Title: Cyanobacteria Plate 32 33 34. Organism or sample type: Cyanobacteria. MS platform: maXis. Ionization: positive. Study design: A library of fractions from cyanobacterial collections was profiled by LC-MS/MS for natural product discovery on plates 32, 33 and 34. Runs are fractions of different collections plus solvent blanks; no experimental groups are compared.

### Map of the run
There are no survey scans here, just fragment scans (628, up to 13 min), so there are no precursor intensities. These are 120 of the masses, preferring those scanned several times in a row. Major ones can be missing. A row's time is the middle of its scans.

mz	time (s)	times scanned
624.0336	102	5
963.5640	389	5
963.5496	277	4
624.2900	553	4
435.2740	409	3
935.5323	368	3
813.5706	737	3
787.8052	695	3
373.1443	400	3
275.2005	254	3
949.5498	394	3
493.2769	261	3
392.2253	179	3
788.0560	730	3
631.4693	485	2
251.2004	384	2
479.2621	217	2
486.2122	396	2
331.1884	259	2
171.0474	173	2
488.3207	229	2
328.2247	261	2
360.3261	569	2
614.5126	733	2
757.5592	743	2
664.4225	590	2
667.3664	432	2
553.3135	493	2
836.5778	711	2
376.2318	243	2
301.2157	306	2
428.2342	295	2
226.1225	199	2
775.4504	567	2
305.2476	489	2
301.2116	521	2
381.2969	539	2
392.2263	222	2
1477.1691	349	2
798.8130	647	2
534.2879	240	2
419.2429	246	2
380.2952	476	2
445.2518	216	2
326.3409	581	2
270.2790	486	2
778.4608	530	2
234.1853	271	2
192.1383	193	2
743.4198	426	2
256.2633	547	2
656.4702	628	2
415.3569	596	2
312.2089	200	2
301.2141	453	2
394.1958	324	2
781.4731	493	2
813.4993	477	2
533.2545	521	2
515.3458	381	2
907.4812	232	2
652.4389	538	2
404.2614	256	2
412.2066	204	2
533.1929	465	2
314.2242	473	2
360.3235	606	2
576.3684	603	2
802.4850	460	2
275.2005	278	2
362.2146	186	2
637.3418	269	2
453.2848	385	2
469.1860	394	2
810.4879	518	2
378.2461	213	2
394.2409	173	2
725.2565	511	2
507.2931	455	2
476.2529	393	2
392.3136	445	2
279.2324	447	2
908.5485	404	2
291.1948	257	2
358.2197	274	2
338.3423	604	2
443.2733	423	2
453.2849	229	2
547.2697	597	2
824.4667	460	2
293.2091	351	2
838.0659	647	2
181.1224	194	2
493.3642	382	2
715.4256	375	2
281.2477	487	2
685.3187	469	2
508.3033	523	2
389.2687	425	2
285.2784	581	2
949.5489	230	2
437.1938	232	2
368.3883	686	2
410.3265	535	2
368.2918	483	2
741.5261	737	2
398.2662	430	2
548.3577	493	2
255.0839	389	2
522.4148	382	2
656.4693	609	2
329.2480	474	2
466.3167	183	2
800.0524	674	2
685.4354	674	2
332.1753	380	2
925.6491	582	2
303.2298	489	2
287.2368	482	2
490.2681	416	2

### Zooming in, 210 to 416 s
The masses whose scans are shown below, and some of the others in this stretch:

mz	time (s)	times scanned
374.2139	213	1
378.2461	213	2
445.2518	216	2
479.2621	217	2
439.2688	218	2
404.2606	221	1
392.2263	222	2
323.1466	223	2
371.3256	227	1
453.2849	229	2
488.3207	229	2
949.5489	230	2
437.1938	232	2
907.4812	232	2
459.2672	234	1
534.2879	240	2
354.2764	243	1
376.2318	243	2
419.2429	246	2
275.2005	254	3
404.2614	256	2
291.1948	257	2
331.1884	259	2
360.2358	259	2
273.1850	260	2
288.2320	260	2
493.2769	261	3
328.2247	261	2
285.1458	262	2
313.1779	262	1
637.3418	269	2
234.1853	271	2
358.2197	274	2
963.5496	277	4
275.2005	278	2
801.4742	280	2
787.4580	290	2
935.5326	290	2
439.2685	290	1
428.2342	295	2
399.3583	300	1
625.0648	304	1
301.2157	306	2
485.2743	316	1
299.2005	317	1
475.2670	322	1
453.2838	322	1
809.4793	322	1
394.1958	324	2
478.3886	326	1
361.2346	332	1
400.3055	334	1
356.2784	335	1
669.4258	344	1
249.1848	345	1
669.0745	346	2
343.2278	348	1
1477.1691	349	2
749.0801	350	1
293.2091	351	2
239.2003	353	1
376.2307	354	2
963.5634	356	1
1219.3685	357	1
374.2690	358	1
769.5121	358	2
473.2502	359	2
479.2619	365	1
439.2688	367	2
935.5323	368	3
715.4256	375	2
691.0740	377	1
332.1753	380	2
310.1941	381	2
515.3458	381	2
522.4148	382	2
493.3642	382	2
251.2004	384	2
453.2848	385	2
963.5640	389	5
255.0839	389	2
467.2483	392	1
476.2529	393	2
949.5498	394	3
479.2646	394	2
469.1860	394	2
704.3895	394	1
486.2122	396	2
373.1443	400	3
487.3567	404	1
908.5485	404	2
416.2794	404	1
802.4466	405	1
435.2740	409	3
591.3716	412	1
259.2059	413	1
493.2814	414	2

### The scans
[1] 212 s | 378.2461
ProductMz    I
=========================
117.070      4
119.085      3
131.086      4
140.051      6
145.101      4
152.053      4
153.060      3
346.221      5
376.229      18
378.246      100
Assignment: Precursor loses CH4O to 346.221. Small ions: 145.101 C11H13+, 131.086 C10H11+, 119.085 C9H11+, 117.070 C9H9+.

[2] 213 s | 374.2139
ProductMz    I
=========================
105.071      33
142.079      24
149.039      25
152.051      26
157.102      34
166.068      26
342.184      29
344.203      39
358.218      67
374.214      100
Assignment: Precursor loses CH2O to 344.203. Small ions: 105.071 C8H9+.

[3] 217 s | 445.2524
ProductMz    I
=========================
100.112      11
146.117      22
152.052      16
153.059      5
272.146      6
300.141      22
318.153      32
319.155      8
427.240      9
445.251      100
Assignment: Precursor loses H2O to 427.240. Small ions: 100.112 C6H14N+.

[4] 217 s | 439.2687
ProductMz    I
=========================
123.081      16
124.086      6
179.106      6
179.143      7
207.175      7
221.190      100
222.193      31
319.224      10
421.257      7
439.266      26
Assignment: Ion formula probably C24H39O7+. Estimated probability 0.64.
Annotated peaks: 123.081 = C8H11O+; 179.106 = C11H15O2+; 179.143 = C12H19O+; 207.175 = C14H23O+; 221.190 = C15H25O+; 421.257 = C24H37O6+ (H2O lost); 439.266 = C24H39O7+ precursor

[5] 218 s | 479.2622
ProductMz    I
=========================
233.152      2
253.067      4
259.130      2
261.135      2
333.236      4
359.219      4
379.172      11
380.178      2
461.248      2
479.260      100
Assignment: Ion formula probably C24H40NaO8+. Estimated probability 0.73.
Annotated peaks: 253.067 = C10H14NaO6+; 259.130 = C14H20NaO3+; 261.135 = C12H21O6+; 359.219 = C20H32NaO4+; 379.172 = C18H28NaO7+; 380.178 = C18H29NaO7+•; 461.248 = C24H38NaO7+ (H2O lost); 479.260 = C24H40NaO8+ precursor

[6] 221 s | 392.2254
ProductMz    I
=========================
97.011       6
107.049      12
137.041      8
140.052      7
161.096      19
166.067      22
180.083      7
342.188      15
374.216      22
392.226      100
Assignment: Ion formula probably C22H34NO3S+. Estimated probability 0.70.
Annotated peaks: 97.011 = C5H5S+; 107.049 = C7H7O+; 137.041 = C8H9S+; 140.052 = C7H10NS+; 161.096 = C11H13O+; 166.067 = C9H12NS+; 180.083 = C10H14NS+; 342.188 = C21H28NOS+; 374.216 = C22H32NO2S+ (H2O lost); 392.226 = C22H34NO3S+ precursor

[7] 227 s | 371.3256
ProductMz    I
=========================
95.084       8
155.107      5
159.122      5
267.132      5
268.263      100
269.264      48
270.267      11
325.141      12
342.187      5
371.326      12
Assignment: Ion formula probably C21H43N2O3+. Estimated probability 0.77.
Annotated peaks: 155.107 = C9H15O2+; 268.263 = C17H34NO+; 371.326 = C21H43N2O3+ precursor

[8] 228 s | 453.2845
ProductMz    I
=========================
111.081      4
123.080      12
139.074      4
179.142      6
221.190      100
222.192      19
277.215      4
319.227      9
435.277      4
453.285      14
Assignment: Ion formula probably C25H41O7+. Estimated probability 0.51.
Annotated peaks: 123.080 = C8H11O+; 179.142 = C12H19O+; 221.190 = C15H25O+; 319.227 = C20H31O3+; 453.285 = C25H41O7+ precursor

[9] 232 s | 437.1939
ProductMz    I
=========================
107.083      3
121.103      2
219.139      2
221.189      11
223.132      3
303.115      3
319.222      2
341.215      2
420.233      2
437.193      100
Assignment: Ion formula probably C24H30NaO6+. A better scan would help confirm this. Estimated probability 0.81.
Annotated peaks: 219.139 = C14H19O2+; 221.189 = C15H25O+; 437.193 = C24H30NaO6+ precursor

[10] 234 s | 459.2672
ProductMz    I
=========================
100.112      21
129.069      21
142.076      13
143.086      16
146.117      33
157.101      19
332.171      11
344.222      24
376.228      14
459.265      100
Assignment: Ion formula probably C26H39N2O3S+. A better scan would help confirm this. Estimated probability 0.71.
Annotated peaks: 100.112 = C6H14N+; 129.069 = C10H9+; 143.086 = C11H11+; 146.117 = C7H16NO2+; 157.101 = C12H13+; 344.222 = C21H30NO3+; 459.265 = C26H39N2O3S+ precursor

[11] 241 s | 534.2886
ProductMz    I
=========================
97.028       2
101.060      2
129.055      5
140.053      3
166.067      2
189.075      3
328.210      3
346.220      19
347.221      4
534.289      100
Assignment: Ion formula probably C29H44NO6S+. Estimated probability 0.70.
Annotated peaks: 97.028 = C5H5O2+; 101.060 = C5H9O2+; 129.055 = C6H9O3+; 140.053 = C7H10NS+; 189.075 = C8H13O5+; 346.220 = C21H32NOS+; 534.289 = C29H44NO6S+ precursor

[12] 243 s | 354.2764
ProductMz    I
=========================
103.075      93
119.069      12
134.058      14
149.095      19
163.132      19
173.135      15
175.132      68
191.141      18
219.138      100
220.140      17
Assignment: Small ions: 163.132 C8H19O3+, 119.069 C5H11O3+.

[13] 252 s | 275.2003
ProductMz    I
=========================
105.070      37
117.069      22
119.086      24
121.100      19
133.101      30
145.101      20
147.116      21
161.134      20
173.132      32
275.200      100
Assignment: Ion formula C18H27O2+; adduct and structure open. Estimated probability 1.00.
Annotated peaks: 105.070 = C8H9+; 117.069 = C9H9+; 119.086 = C9H11+; 133.101 = C10H13+; 145.101 = C11H13+; 147.116 = C11H15+; 173.132 = C13H17+; 275.200 = C18H27O2+ precursor

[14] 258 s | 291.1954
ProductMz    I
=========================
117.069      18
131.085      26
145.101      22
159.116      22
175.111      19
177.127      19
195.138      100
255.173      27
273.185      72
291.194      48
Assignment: Ion formula C18H27O3+; adduct and structure open. Estimated probability 1.00.
Annotated peaks: 117.069 = C9H9+; 131.085 = C10H11+; 145.101 = C11H13+; 159.116 = C12H15+; 175.111 = C12H15O+; 177.127 = C12H17O+; 195.138 = C12H19O2+ (C6H8O lost); 255.173 = C18H23O+ (2 H2O lost); 273.185 = C18H25O2+ (H2O lost); 291.194 = C18H27O3+ precursor

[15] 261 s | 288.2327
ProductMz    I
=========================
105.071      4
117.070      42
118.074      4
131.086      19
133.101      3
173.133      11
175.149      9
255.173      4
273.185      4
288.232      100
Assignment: Ion formula C19H30NO+; adduct and structure open. Estimated probability 1.00.
Annotated peaks: 105.071 = C8H9+; 117.070 = C9H9+; 131.086 = C10H11+; 133.101 = C10H13+; 173.133 = C13H17+; 175.149 = C13H19+; 288.232 = C19H30NO+ precursor

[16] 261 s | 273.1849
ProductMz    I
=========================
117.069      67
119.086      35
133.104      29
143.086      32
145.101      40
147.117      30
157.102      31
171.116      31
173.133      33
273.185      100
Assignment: Ion formula C18H25O2+; adduct and structure open. Estimated probability 1.00.
Annotated peaks: 117.069 = C9H9+; 119.086 = C9H11+; 143.086 = C11H11+; 145.101 = C11H13+; 147.117 = C11H15+; 157.102 = C12H13+; 171.116 = C13H15+; 173.133 = C13H17+; 273.185 = C18H25O2+ precursor

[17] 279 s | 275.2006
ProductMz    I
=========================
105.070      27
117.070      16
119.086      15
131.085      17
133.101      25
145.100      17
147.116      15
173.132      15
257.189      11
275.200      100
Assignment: Ion formula C18H27O2+; adduct and structure open. Estimated probability 1.00. Likely class: Fatty Acyls.
Annotated peaks: 105.070 = C8H9+; 117.070 = C9H9+; 119.086 = C9H11+; 131.085 = C10H11+; 133.101 = C10H13+; 145.100 = C11H13+; 147.116 = C11H15+; 173.132 = C13H17+; 257.189 = C18H25O+ (H2O lost); 275.200 = C18H27O2+ precursor

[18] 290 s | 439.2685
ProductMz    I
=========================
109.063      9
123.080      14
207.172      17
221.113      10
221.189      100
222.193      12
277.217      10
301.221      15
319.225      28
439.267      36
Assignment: Precursor loses C6H10O5 to 277.217.

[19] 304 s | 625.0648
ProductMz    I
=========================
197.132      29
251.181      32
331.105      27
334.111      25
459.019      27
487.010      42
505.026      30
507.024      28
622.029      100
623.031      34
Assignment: No confident match or formula.

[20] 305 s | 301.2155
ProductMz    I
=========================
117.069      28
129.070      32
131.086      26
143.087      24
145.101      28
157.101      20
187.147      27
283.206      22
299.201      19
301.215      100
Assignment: Ion formula C20H29O2+; adduct and structure open. Estimated probability 1.00.
Annotated peaks: 117.069 = C9H9+; 129.070 = C10H9+; 131.086 = C10H11+; 143.087 = C11H11+; 145.101 = C11H13+; 157.101 = C12H13+; 187.147 = C14H19+; 283.206 = C20H27O+ (H2O lost); 301.215 = C20H29O2+ precursor

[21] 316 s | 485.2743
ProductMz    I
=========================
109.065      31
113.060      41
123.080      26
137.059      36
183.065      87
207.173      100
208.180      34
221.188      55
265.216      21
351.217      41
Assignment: Not annotated.

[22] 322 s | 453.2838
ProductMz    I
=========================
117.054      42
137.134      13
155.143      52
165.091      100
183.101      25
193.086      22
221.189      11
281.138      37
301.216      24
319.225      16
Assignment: Small ions: 117.054 C5H9O3+.

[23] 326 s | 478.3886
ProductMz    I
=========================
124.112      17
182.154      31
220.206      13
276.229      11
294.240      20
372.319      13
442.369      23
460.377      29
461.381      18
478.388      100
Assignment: Ion formula probably C29H52NO4+. Estimated probability 0.81.
Annotated peaks: 124.112 = C8H14N+; 182.154 = C11H20NO+; 220.206 = C15H26N+; 442.369 = C29H48NO2+ (2 H2O lost); 460.377 = C29H50NO3+ (H2O lost); 478.388 = C29H52NO4+ precursor

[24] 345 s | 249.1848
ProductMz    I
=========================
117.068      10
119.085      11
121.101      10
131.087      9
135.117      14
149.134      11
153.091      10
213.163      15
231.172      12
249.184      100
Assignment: Ion formula C16H25O2+; adduct and structure open. Estimated probability 1.00.
Annotated peaks: 119.085 = C9H11+; 121.101 = C9H13+; 131.087 = C10H11+; 135.117 = C10H15+; 153.091 = C9H13O2+ (C7H12 lost); 213.163 = C16H21+ (2 H2O lost); 249.184 = C16H25O2+ precursor

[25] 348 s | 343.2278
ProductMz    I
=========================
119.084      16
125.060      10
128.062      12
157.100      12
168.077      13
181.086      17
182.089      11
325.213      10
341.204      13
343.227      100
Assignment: Ion formula C22H31O3+; adduct and structure open.

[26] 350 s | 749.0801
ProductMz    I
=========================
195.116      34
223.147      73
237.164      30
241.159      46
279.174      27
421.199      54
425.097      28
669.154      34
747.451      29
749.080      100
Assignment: Unassigned.

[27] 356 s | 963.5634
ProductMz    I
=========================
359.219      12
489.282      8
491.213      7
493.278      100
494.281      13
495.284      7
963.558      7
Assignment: Ion formula probably C50H84NaO16+. Estimated probability 0.84.
Annotated peaks: 359.219 = C20H32NaO4+; 963.558 = C50H84NaO16+ precursor

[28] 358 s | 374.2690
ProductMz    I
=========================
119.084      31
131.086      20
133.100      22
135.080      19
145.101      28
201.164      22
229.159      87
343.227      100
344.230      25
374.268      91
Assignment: Ion formula C23H36NO3+; adduct and structure open. Estimated probability 0.98.
Annotated peaks: 119.084 = C9H11+; 131.086 = C10H11+; 135.080 = C9H11O+; 145.101 = C11H13+; 201.164 = C15H21+; 229.159 = C16H21O+; 343.227 = C22H31O3+ (CH5N lost); 374.268 = C23H36NO3+ precursor

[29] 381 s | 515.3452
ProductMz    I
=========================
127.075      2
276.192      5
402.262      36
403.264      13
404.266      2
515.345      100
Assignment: Ion formula C28H48N2NaO5+; adduct and structure open. Estimated probability 0.95. Likely class: Carboxylic acids and derivatives. This ion alone may not settle the call.
Annotated peaks: 127.075 = C7H11O2+; 276.192 = C15H27NNaO2+; 515.345 = C28H48N2NaO5+ precursor

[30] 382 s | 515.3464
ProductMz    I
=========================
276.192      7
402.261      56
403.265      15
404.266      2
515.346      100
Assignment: Ion formula C28H48N2NaO5+; adduct and structure open. Estimated probability 0.95. Likely class: Carboxylic acids and derivatives. This ion alone may not settle the call.
Annotated peaks: 276.192 = C15H27NNaO2+; 515.346 = C28H48N2NaO5+ precursor

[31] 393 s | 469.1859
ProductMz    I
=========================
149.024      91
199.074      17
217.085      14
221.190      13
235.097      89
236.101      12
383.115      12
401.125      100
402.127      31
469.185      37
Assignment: Ion formula probably C26H29O8+. Estimated probability 0.76.
Annotated peaks: 149.024 = C8H5O3+; 199.074 = C13H11O2+; 217.085 = C13H13O3+; 235.097 = C13H15O4+; 383.115 = C21H19O7+ (C5H10O lost); 401.125 = C21H21O8+ (C5H8 lost); 469.185 = C26H29O8+ precursor

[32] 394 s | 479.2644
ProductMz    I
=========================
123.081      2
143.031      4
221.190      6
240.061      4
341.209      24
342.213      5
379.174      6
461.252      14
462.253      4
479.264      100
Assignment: Likely formula C24H40O8 ([M+Na]+, ion C24H40NaO8+). Estimated probability 0.90.
Annotated peaks: 123.081 = C8H11O+; 143.031 = C4H8NaO4+; 221.190 = C15H25O+; 379.174 = C18H28NaO7+; 461.252 = C24H38NaO7+ (H2O lost); 479.264 = C24H40NaO8+ precursor

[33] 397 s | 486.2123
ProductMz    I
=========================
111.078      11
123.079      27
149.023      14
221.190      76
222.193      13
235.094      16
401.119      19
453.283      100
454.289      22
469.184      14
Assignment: Ion formula probably C26H32NO8+. A better scan would help confirm this. Some main peaks are unassigned, so the spectrum may be mixed.

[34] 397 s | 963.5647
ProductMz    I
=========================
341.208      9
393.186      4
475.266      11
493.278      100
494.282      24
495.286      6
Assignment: Ion formula probably C50H84NaO16+. Estimated probability 0.84.
Annotated peaks: 341.208 = C20H30NaO3+

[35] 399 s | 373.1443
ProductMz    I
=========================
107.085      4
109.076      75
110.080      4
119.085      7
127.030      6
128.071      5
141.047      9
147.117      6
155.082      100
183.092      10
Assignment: Small ions: 147.117 C11H15+, 119.085 C9H11+, 109.076 C6H9N2+.

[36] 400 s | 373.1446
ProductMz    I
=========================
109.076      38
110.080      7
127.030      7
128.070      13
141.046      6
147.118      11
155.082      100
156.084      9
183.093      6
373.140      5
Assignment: Small ions: 109.076 C6H9N2+.

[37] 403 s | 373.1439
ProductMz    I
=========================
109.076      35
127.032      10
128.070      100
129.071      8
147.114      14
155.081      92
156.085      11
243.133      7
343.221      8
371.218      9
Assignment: Small ions: 109.076 C6H9N2+.

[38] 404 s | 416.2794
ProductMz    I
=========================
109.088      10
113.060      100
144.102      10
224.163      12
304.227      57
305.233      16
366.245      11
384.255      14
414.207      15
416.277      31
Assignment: Ion formula probably C25H38NO4+. Estimated probability 0.88.
Annotated peaks: 113.060 = C6H9O2+; 144.102 = C7H14NO2+; 224.163 = C13H22NO2+; 304.227 = C19H30NO2+; 366.245 = C24H32NO2+; 384.255 = C24H34NO3+ (CH4O lost); 416.277 = C25H38NO4+ precursor

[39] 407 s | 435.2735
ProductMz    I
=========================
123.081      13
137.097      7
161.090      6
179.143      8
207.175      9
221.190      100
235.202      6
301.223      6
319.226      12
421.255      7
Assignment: Small ions: 123.081 C8H11O+.

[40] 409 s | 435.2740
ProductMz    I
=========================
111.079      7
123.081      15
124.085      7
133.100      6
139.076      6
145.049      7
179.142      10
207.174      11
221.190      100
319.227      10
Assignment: Tentative formulas, best first: C25H39O6+, score 0.67. If right, neutral C25H38O6, [M+H]+. Assuming C25H39O6+: assigned ions: 319.227 C20H31O3+, 221.190 C15H25O+, 207.174 C14H23O+, 179.142 C12H19O+, 145.049 C6H9O4+, 139.076 C8H11O2+, 123.081 C8H11O+, 111.079 C7H11O+.

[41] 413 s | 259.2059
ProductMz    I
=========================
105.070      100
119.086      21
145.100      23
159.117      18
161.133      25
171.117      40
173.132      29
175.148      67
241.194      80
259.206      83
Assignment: Ion formula C18H27O+; adduct and structure open. Estimated probability 1.00. Likely class: Fatty Acyls.
Annotated peaks: 105.070 = C8H9+; 119.086 = C9H11+; 145.100 = C11H13+; 159.117 = C12H15+; 161.133 = C12H17+ (C6H10O lost); 171.117 = C13H15+ (C5H12O lost); 173.132 = C13H17+ (C5H10O lost); 175.148 = C13H19+ (C5H8O lost); 241.194 = C18H25+ (H2O lost); 259.206 = C18H27O+ precursor

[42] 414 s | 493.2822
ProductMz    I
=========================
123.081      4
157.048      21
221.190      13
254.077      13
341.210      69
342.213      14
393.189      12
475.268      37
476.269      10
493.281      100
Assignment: Likely formula C25H42O8 ([M+Na]+, ion C25H42NaO8+). Estimated probability 0.82.
Annotated peaks: 123.081 = C8H11O+; 157.048 = C5H10NaO4+; 221.190 = C15H25O+; 393.189 = C19H30NaO7+; 475.268 = C25H40NaO7+ (H2O lost); 493.281 = C25H42NaO8+ precursor
Ranked candidates for C25H42O8 [M+Na]+: CCCCCC(O)C=CC1C(=O)CC(O)C1CCCCCCC(=O)OC(CO)COC(C)=O, p=0.16; CCCCCC(O)C=CC1C(=O)CC(O)C1CCCCCCC(=O)OCC(CO)OC(C)=O, p=0.13; CCCCCC(O)C=CC1C(=O)CC(O)C1CCCCCCC(=O)OCC(O)COC(C)=O, p=0.10; something else, p=0.61

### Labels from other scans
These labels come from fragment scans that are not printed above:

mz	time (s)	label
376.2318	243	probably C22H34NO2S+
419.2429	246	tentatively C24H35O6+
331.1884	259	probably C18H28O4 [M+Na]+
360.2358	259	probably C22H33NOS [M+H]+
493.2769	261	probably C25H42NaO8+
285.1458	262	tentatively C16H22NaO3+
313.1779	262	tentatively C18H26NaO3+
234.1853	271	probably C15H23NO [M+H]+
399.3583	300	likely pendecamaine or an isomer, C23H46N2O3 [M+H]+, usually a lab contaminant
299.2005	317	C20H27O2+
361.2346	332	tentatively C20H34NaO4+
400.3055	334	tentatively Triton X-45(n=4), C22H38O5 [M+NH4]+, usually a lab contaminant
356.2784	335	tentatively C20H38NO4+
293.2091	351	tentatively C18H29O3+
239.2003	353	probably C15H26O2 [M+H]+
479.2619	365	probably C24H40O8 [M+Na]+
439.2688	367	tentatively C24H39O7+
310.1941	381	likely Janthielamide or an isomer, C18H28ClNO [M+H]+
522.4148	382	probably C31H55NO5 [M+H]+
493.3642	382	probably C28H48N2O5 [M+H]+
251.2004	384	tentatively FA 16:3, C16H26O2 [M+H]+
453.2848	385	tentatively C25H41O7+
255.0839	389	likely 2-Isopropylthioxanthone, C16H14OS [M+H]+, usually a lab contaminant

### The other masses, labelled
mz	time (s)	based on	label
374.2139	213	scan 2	no label
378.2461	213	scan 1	no label
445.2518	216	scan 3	no label
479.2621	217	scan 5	tentatively C24H40NaO8+
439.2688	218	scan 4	tentatively C24H39O7+
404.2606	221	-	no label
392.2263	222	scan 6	tentatively C22H34NO3S+
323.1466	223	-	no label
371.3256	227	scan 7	tentatively C21H43N2O3+
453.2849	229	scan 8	tentatively C25H41O7+
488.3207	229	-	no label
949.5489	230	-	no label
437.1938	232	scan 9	tentatively C24H30NaO6+
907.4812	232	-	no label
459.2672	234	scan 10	tentatively C26H39N2O3S+
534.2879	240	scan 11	tentatively C29H44NO6S+
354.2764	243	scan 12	no label
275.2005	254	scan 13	C18H27O2+
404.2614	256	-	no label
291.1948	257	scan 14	C18H27O3+
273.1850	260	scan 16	C18H25O2+
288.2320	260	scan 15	C19H30NO+
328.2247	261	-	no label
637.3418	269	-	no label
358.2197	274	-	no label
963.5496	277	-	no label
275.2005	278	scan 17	C18H27O2+
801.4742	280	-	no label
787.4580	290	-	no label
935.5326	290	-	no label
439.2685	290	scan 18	no label
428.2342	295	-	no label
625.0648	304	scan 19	no label
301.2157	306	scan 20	C20H29O2+
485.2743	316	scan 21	no label
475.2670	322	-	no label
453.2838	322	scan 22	no label
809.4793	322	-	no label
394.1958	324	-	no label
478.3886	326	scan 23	tentatively C29H52NO4+
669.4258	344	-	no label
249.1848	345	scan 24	C16H25O2+
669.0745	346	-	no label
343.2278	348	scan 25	probably C22H31O3+
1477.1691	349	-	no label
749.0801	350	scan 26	no label
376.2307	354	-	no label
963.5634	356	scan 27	tentatively C50H84NaO16+
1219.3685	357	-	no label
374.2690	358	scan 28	C23H36NO3+
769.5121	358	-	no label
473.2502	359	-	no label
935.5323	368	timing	probably [2M+Na]+ of the molecule that gives 479.2619 (C24H40O8)
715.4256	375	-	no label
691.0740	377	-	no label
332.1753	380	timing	probably [M+Na]+ of the molecule that gives 310.1941 (likely Janthielamide or an isomer)
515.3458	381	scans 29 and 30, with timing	probably [M+Na]+ of the molecule that gives 493.3642 (C28H48N2O5)
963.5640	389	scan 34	tentatively C50H84NaO16+
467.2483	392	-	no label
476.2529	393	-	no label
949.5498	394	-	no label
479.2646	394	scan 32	probably C24H40O8 [M+Na]+
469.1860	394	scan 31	tentatively C26H29O8+
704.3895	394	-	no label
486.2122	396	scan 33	tentatively C26H32NO8+ (the spectrum may be mixed)
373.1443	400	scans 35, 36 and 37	no label
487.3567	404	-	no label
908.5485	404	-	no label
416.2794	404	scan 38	tentatively C25H38NO4+
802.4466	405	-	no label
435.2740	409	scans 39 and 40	no label
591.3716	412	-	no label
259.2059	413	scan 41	C18H27O+
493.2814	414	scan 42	probably C25H42O8 [M+Na]+

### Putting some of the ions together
- At 365 s, 2 masses probably come from one molecule, C24H40O8: 479.2619 [M+Na]+ and 935.5323 [2M+Na]+.
- At 381 s, 2 masses probably come from one molecule, likely Janthielamide or an isomer (C18H28ClNO): 310.1941 [M+H]+ and 332.1753 [M+Na]+.
- At 382 s, 2 masses probably come from one molecule, C28H48N2O5: 493.3642 [M+H]+ and 515.3458 [M+Na]+.